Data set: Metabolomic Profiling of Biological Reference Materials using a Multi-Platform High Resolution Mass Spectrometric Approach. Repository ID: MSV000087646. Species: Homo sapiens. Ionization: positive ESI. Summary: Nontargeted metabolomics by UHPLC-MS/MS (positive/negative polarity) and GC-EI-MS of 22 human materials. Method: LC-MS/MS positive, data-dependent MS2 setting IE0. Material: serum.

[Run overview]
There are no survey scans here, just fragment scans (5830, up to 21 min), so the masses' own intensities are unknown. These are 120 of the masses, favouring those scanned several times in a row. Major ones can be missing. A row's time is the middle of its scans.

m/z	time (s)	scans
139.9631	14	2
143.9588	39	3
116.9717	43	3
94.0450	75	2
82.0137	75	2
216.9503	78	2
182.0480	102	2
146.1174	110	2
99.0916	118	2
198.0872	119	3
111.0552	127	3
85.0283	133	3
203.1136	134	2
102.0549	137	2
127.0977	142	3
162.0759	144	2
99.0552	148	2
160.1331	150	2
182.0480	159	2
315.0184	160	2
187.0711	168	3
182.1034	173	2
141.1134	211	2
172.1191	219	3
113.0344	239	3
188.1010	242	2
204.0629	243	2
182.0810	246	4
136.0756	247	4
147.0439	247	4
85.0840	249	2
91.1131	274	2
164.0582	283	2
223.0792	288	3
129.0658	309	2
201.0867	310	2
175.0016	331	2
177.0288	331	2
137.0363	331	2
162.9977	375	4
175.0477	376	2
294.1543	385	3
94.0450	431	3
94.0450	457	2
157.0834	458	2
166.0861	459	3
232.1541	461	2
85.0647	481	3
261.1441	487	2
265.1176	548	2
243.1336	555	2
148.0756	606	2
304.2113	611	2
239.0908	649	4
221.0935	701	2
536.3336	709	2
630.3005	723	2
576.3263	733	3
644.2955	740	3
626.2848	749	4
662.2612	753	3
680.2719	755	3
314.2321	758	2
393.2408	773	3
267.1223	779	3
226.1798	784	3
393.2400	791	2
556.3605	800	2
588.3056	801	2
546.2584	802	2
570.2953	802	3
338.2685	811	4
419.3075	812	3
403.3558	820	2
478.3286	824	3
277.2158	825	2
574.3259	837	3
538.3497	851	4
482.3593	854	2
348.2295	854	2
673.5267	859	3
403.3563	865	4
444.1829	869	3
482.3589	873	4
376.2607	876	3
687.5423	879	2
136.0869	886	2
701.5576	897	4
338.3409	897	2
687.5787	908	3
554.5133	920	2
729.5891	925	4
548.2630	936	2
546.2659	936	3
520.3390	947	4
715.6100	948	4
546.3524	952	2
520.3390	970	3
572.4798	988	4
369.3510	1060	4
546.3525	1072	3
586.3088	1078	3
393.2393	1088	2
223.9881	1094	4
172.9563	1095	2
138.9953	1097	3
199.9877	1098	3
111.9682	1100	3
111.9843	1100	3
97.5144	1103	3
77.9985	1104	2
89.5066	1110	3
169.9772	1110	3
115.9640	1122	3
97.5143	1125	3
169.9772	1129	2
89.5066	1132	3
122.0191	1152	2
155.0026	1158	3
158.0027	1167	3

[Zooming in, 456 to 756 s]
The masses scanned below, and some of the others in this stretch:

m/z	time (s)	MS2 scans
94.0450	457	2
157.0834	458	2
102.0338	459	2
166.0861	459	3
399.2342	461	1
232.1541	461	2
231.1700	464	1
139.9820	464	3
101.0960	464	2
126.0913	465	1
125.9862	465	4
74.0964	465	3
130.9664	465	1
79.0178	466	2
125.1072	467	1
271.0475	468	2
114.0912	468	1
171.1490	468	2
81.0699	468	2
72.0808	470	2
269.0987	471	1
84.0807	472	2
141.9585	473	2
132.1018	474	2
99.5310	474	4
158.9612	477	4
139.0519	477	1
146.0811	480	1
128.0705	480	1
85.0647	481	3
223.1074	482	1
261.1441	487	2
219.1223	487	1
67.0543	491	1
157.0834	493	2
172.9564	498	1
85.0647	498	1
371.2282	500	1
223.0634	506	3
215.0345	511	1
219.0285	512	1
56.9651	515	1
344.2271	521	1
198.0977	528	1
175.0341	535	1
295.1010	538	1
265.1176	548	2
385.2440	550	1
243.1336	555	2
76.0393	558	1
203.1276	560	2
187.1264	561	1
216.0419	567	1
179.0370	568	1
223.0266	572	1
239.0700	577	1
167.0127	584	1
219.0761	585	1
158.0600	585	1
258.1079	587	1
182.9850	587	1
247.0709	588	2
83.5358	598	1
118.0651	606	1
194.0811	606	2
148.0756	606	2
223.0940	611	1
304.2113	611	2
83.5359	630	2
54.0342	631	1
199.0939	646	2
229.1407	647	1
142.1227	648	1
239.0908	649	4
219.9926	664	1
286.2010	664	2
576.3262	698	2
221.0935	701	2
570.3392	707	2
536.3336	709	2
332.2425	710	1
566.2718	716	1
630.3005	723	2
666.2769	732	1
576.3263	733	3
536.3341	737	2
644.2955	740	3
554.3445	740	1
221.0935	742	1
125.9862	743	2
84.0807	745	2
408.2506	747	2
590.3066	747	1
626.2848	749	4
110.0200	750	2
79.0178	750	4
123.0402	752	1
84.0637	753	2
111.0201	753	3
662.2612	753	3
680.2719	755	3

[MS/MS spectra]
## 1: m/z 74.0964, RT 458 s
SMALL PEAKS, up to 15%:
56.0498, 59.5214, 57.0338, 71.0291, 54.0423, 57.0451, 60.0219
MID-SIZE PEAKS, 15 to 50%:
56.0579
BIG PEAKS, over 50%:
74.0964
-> Ion formula C4H12N+; adduct and structure open.

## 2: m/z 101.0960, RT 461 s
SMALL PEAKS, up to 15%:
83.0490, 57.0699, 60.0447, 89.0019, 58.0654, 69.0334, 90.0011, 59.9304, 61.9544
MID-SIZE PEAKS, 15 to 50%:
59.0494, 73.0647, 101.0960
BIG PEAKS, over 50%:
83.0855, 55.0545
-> Ion C6H13O+, likely [M+H]+ of C6H12O; structure open.
Peaks: 55.0545 C4H7+ (C2H6O lost); 57.0699 C4H9+ (C2H4O lost); 59.0494 C3H7O+ (C3H6 lost); 73.0647 C4H9O+ (C2H4 lost); 83.0855 C6H11+ (H2O lost); 101.0960 C6H13O+ precursor

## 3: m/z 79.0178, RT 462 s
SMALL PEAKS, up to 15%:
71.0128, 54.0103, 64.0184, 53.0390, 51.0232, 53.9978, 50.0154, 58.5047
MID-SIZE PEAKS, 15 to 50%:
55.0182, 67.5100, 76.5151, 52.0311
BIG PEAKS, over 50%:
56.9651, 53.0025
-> Ion formula C5H3O+; adduct and structure open. May be an in-source fragment.

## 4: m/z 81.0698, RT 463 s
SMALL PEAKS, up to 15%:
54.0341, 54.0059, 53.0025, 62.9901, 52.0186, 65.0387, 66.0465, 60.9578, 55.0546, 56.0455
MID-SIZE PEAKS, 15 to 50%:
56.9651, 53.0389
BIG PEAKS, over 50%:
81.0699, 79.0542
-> Tentative composition C6H9+. The call may need more than this one scan.

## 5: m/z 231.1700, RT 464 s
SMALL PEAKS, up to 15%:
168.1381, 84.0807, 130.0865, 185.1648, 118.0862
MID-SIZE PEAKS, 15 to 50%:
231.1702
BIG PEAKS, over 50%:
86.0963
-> [M+H]+ of C11H22N2O3; a weak lead is H-Ile-Val-OH, CCC(C)C(N)C(=O)NC(C(=O)O)C(C)C or something close to it. Class: Carboxylic acids and derivatives.
Ranked candidates for C11H22N2O3 [M+H]+: H-Ile-Val-OH, CCC(C)C(N)C(=O)NC(C(=O)O)C(C)C: 0.38; Leucylvaline, CC(C)CC(N)C(=O)NC(C(=O)O)C(C)C: 0.06; other: 0.56
Peaks: 84.0807 C5H10N+; 86.0963 C5H12N+; 168.1381 C10H18NO+ (CH5NO2 lost); 231.1702 C11H23N2O3+ precursor

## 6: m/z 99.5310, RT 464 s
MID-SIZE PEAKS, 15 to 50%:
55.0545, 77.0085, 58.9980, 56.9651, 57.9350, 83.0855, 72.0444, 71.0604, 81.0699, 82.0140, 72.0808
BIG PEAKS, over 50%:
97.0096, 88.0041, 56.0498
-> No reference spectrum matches. Formula: undetermined.

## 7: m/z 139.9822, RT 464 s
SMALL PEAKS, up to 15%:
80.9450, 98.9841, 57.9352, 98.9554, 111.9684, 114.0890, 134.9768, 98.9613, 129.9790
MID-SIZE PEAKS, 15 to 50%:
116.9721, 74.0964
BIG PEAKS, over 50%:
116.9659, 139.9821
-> Reads as inorganic or metal-containing ion.

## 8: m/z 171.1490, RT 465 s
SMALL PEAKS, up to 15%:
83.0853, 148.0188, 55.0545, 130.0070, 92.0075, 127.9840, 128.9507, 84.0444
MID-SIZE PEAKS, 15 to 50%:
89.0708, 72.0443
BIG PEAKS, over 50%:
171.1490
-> Ion C9H19N2O+, likely [M+H]+ of C9H18N2O; structure open.
Ranked candidates for C9H18N2O [M+H]+: 3-Cyclohexyl-1,1-dimethylurea, CN(C)C(=O)NC1CCCCC1: 0.28; other: 0.72
Peaks: 72.0443 C3H6NO+ (C6H13N lost); 83.0853 C6H11+ (C3H8N2O lost); 89.0708 C3H9N2O+ (C6H10 lost); 171.1490 C9H19N2O+ precursor

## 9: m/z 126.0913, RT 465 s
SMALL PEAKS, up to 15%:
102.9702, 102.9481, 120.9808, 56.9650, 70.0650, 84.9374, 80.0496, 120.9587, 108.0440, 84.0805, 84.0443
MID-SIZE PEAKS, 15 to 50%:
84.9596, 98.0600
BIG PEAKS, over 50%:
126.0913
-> Ion formula C7H12NO+; adduct and structure open. May be an in-source fragment.

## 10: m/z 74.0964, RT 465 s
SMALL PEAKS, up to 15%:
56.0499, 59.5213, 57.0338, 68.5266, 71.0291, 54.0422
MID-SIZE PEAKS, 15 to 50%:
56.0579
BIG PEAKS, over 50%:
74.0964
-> Ion formula C4H12N+; adduct and structure open.

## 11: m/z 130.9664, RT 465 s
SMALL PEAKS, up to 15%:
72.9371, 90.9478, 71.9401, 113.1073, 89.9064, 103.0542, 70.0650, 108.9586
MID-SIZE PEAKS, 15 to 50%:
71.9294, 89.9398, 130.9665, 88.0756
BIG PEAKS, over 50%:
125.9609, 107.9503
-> Reads as inorganic or metal-containing ion.

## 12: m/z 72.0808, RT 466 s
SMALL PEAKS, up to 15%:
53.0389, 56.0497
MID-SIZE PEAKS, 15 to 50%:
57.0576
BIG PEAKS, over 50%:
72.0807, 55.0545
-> Ion C4H10N+, likely [M+H]+ of C4H9N; structure open.
Ranked candidates: Pyrrolidine, C1CCNC1 as [M+H]+: 0.19; 1-amino-2-methylpropan-2-ol, CC(C)(O)CN as [M+H-H2O]+: 0.05; other: 0.76
Peaks: 55.0545 C4H7+ (NH3 lost); 72.0807 C4H10N+ precursor

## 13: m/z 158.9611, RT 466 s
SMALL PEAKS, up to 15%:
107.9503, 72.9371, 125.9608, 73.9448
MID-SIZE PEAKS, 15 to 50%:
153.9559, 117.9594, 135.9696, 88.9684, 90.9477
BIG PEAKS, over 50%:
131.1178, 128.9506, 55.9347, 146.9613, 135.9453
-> Reads as inorganic or metal-containing ion.

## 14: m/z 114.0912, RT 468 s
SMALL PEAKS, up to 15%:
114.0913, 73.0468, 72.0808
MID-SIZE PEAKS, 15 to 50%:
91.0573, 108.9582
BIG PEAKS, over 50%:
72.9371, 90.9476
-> Ion formula C6H12NO+; adduct and structure open. This ion alone may not settle the call. Some main peaks are unassigned, so the spectrum may be mixed.

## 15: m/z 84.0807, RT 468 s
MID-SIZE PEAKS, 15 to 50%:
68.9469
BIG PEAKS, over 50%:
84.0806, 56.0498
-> Ion C5H10N+, likely [M+H]+ of C5H9N; structure open.
Ranked candidates for C5H9N [M+H]+: Pentanenitrile, CCCCC#N: 0.13; 2-Methylbutyronitrile, CCC(C)C#N: 0.05; other: 0.82
Peaks: 56.0498 C3H6N+ (C2H4 lost); 84.0806 C5H10N+ precursor

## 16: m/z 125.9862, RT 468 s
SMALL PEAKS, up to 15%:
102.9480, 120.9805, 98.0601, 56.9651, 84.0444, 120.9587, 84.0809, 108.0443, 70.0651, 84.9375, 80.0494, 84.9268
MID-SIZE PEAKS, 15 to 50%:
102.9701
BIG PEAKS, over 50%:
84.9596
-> Probably not a sample metabolite as such: calcium adduct ion, CaC3H4NO2+.

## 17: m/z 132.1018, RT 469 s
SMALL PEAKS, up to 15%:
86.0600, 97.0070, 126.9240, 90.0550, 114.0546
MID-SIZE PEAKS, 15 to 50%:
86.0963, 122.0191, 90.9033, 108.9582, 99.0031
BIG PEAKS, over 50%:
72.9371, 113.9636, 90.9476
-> Ion formula C6H14NO2+; adduct and structure open. Some main peaks are unassigned, so the spectrum may be mixed.

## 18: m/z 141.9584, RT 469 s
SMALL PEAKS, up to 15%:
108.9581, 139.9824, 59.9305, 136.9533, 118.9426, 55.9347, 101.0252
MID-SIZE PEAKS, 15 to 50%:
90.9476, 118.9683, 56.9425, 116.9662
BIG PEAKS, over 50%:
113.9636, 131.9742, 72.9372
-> Reads as inorganic or metal-containing ion.

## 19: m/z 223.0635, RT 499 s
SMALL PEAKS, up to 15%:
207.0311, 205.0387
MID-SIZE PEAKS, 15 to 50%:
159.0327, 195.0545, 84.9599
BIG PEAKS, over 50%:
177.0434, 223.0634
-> Reads as metal adduct ion.

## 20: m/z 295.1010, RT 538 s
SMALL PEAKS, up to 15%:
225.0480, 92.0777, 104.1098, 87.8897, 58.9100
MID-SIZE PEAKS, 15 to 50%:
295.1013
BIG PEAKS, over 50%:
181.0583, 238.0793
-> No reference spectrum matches. Candidate ion formulas, none certain: C10H16N4NaO5+, score 0.08.

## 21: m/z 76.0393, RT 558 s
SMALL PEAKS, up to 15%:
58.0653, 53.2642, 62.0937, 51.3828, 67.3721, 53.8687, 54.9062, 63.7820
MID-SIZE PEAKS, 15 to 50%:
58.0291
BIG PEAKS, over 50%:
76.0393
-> Ion C2H6NO2+, likely [M+H]+ of C2H5NO2; structure open.

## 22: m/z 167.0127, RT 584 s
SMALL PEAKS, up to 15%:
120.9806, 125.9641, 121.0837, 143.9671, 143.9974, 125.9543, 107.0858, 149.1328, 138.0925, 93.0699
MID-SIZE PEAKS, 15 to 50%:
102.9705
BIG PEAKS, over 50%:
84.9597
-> Reads as inorganic or metal-containing ion.

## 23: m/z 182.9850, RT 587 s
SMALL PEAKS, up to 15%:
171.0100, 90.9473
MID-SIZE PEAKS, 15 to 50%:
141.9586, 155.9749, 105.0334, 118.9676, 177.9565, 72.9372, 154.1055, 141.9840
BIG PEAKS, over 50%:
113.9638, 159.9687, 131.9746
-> Reads as inorganic or metal-containing ion.

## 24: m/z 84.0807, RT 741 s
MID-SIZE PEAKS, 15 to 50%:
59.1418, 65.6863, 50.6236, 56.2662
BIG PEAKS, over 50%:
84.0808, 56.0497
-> Ion C5H10N+, likely [M+H]+ of C5H9N; structure open. This scan alone may not settle the call.
Ranked candidates for C5H9N [M+H]+: Pentanenitrile, CCCCC#N: 0.31; 2-Methylbutyronitrile, CCC(C)C#N: 0.05; 1-methyl-1-azaspiro[2.2]pentane, CN1CC12CC2: 0.04; other: 0.60
Peaks: 56.0497 C3H6N+ (C2H4 lost); 84.0808 C5H10N+ precursor

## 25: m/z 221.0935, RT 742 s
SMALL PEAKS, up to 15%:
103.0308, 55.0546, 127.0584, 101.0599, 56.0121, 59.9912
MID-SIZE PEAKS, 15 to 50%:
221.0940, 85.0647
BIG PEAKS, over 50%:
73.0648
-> Tentative composition C11H18KO2+. This ion alone may not settle the call.
Peaks: 55.0546 C4H7+; 73.0648 C4H9O+; 85.0647 C5H9O+; 101.0599 C5H9O2+; 221.0940 C11H18KO2+ precursor

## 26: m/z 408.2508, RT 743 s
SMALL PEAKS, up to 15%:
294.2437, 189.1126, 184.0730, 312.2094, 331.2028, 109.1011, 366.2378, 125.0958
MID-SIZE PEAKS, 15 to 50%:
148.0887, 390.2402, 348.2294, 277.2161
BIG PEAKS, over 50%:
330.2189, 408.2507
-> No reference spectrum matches. Candidate ion formulas, none certain: C19H39NO6P+, score 0.79. If right, neutral C19H38NO6P, [M+H]+. Assuming C19H39NO6P+: assigned product ions: 390.2402 C19H37NO5P+, 348.2294 C17H35NO4P+, 331.2028 C17H32O4P+, 330.2189 C17H33NO3P+, 277.2161 C18H29O2+, 184.0730 C5H15NO4P+, 109.1011 C8H13+. Precursor loses H2O to 390.2402, C2H4O2 to 348.2294.

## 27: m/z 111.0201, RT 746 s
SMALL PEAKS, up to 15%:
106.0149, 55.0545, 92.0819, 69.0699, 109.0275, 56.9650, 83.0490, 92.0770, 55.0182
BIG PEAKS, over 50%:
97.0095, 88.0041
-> Tentative composition C4H8KO+. This ion alone may not settle the call. Some main peaks are unassigned, so the spectrum may be mixed.

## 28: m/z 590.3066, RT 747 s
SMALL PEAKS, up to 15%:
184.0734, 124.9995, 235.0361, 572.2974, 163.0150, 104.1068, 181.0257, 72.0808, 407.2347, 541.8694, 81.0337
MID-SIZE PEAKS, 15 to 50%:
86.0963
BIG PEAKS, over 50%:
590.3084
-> Tentative composition C28H49NO10P+.
Peaks: 72.0808 C4H10N+; 81.0337 C5H5O+; 86.0963 C5H12N+; 104.1068 C5H14NO+; 124.9995 C2H6O4P+; 163.0150 C5H8O4P+; 181.0257 C5H10O5P+; 184.0734 C5H15NO4P+; 235.0361 C8H12O6P+; 407.2347 C23H36O4P+; 572.2974 C28H47NO9P+ (H2O lost); 590.3084 C28H49NO10P+ precursor

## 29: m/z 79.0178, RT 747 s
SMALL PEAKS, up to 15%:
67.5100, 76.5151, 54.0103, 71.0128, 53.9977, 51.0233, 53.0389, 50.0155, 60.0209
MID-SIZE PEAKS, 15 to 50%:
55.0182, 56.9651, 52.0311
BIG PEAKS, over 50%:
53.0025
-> Ion formula C5H3O+; adduct and structure open. May be an in-source fragment.
Peaks: 51.0233 C4H3+ (CO lost); 53.0025 C3HO+ (C2H2 lost)

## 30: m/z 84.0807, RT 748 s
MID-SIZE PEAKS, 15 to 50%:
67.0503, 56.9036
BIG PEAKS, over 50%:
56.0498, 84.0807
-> Ion C5H10N+, likely [M+H]+ of C5H9N; structure open.
Ranked candidates for C5H9N [M+H]+: 1,2,3,6-Tetrahydropyridine, C1=CCNCC1: 0.26; 2-Methylbutyronitrile, CCC(C)C#N: 0.04; 3-methylbut-3-en-1-imine, C=C(C)CC=N: 0.04; other: 0.66
Peaks: 56.0498 C3H6N+ (C2H4 lost); 84.0807 C5H10N+ precursor

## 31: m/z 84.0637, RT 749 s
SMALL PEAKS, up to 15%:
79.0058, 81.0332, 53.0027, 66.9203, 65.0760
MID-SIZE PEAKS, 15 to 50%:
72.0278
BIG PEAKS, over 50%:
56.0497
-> Ion C4H7N2+, likely [M+H]+ of C4H6N2; structure open. The selected precursor is its M+1 isotope peak.

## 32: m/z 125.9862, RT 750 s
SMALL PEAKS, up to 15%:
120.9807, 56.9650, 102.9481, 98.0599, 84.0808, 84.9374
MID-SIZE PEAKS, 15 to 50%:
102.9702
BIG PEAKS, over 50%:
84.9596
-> Probably not a sample metabolite as such: calcium adduct ion, CaC3H4NO2+.

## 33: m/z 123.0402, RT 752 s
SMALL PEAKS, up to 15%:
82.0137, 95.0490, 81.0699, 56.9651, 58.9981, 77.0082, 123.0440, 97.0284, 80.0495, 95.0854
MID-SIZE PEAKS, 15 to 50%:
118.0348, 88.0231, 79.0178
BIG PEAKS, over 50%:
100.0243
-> Probably not a sample metabolite as such: magnesium adduct ion, MgC4H7N2O+.

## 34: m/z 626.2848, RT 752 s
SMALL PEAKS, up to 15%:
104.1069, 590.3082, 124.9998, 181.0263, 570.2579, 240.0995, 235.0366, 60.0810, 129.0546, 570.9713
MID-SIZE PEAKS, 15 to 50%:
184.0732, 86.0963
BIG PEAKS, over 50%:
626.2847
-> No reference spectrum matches. Formula: undetermined. Precursor loses HCl to 590.3082. Small ions: 104.1069 C5H14NO+, 86.0963 C5H12N+. Commonly read as 104.1069 (choline), though other structures fit.

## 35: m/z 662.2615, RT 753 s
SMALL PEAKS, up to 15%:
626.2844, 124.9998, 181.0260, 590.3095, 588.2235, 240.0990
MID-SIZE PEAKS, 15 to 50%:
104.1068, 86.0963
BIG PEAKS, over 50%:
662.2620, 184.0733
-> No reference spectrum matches. Formula: undetermined. Precursor loses HCl to 626.2844. Small ions: 104.1068 C5H14NO+, 86.0963 C5H12N+. Commonly read as 104.1068 (choline), though other structures fit.

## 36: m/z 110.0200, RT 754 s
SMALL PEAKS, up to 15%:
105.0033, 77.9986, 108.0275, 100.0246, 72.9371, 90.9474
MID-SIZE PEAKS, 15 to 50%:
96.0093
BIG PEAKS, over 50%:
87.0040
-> Reads as inorganic or metal-containing ion.

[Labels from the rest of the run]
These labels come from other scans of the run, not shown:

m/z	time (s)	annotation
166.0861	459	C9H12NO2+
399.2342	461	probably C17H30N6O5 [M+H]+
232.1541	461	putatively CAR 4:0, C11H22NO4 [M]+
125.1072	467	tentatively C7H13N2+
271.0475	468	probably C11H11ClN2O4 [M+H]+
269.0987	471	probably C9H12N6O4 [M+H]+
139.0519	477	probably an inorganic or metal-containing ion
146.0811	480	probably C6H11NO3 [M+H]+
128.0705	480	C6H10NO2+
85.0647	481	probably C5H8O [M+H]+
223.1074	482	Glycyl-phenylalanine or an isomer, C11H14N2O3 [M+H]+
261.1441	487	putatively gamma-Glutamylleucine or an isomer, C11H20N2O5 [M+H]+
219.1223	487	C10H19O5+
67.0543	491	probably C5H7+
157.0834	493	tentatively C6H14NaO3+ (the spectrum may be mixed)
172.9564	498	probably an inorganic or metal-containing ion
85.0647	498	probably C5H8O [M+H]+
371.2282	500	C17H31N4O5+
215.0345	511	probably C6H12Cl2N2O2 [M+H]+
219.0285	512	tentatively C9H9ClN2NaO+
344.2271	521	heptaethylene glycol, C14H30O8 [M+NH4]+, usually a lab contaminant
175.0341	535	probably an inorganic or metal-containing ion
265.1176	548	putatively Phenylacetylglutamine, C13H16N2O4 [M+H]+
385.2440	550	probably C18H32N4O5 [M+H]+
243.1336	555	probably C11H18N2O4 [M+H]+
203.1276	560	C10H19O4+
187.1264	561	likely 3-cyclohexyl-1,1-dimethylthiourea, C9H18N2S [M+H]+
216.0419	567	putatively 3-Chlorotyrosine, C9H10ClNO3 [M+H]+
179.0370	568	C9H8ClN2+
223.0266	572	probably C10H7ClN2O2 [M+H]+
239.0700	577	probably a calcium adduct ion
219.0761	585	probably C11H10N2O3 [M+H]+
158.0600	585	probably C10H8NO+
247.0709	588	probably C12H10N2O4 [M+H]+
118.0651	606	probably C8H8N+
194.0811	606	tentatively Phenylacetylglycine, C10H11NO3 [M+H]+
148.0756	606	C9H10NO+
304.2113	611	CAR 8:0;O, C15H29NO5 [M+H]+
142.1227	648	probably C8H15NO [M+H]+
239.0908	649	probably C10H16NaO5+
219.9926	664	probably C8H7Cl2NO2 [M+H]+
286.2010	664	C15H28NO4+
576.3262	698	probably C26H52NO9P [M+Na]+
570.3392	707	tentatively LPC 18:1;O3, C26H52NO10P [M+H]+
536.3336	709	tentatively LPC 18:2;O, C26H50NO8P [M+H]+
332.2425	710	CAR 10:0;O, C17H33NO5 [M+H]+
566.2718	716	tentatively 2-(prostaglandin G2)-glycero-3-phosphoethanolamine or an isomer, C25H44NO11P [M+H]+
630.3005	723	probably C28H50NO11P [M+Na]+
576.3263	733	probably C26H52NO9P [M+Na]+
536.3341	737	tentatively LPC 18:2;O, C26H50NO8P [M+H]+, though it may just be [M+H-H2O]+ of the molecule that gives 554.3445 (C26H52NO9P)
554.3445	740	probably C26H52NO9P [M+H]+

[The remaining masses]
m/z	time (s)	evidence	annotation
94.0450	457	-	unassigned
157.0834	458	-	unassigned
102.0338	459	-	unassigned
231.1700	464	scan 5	tentatively H-Ile-Val-OH or an isomer, C11H22N2O3 [M+H]+
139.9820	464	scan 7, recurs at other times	probably an inorganic or metal-containing ion (perhaps background, or a peak's tail)
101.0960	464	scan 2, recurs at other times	probably C6H12O [M+H]+ (perhaps background, or a peak's tail)
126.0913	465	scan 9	probably C7H12NO+
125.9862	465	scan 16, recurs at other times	probably a calcium adduct ion (perhaps background, or a peak's tail)
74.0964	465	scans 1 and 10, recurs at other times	probably C4H12N+ (perhaps background, or a peak's tail)
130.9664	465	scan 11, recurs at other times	probably an inorganic or metal-containing ion (perhaps background, or a peak's tail)
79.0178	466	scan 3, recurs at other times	probably C5H3O+ (perhaps background, or a peak's tail)
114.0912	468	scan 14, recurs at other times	probably C6H12NO+ (the spectrum may be mixed) (perhaps background, or a peak's tail)
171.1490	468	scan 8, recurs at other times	probably C9H18N2O [M+H]+ (perhaps background, or a peak's tail)
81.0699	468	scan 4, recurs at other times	tentatively C6H9+ (perhaps background, or a peak's tail)
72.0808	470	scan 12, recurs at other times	probably C4H9N [M+H]+ (perhaps background, or a peak's tail)
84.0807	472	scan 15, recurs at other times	probably C5H9N [M+H]+ (perhaps background, or a peak's tail)
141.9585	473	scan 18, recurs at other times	probably an inorganic or metal-containing ion (perhaps background, or a peak's tail)
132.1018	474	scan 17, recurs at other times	probably C6H14NO2+ (the spectrum may be mixed) (perhaps background, or a peak's tail)
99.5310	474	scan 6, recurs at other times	unassigned (perhaps background, or a peak's tail)
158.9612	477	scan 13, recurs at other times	probably an inorganic or metal-containing ion (perhaps background, or a peak's tail)
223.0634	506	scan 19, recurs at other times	probably a metal adduct ion (perhaps background, or a peak's tail)
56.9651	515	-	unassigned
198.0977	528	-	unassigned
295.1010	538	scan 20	unassigned
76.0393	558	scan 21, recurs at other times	probably C2H5NO2 [M+H]+ (perhaps background, or a peak's tail)
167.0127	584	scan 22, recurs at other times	probably an inorganic or metal-containing ion (perhaps background, or a peak's tail)
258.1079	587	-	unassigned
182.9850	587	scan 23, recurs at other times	probably an inorganic or metal-containing ion (perhaps background, or a peak's tail)
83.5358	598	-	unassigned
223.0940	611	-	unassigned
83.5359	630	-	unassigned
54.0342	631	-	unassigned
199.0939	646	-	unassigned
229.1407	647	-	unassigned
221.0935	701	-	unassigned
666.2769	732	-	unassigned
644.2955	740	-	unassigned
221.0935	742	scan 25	tentatively C11H18KO2+
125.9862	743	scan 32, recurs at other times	probably a calcium adduct ion (perhaps background, or a peak's tail)
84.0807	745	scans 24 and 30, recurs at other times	probably C5H9N [M+H]+ (perhaps background, or a peak's tail)
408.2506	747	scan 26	unassigned
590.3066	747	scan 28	tentatively C28H49NO10P+
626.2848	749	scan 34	unassigned
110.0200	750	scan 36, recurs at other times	probably an inorganic or metal-containing ion (perhaps background, or a peak's tail)
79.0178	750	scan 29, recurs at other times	probably C5H3O+ (perhaps background, or a peak's tail)
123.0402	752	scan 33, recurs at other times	probably a magnesium adduct ion (perhaps background, or a peak's tail)
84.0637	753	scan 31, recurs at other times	perhaps an isotope peak of C4H7N2+ (perhaps background, or a peak's tail)
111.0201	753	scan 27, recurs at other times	tentatively C4H8KO+ (the spectrum may be mixed) (perhaps background, or a peak's tail)
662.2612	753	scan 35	unassigned
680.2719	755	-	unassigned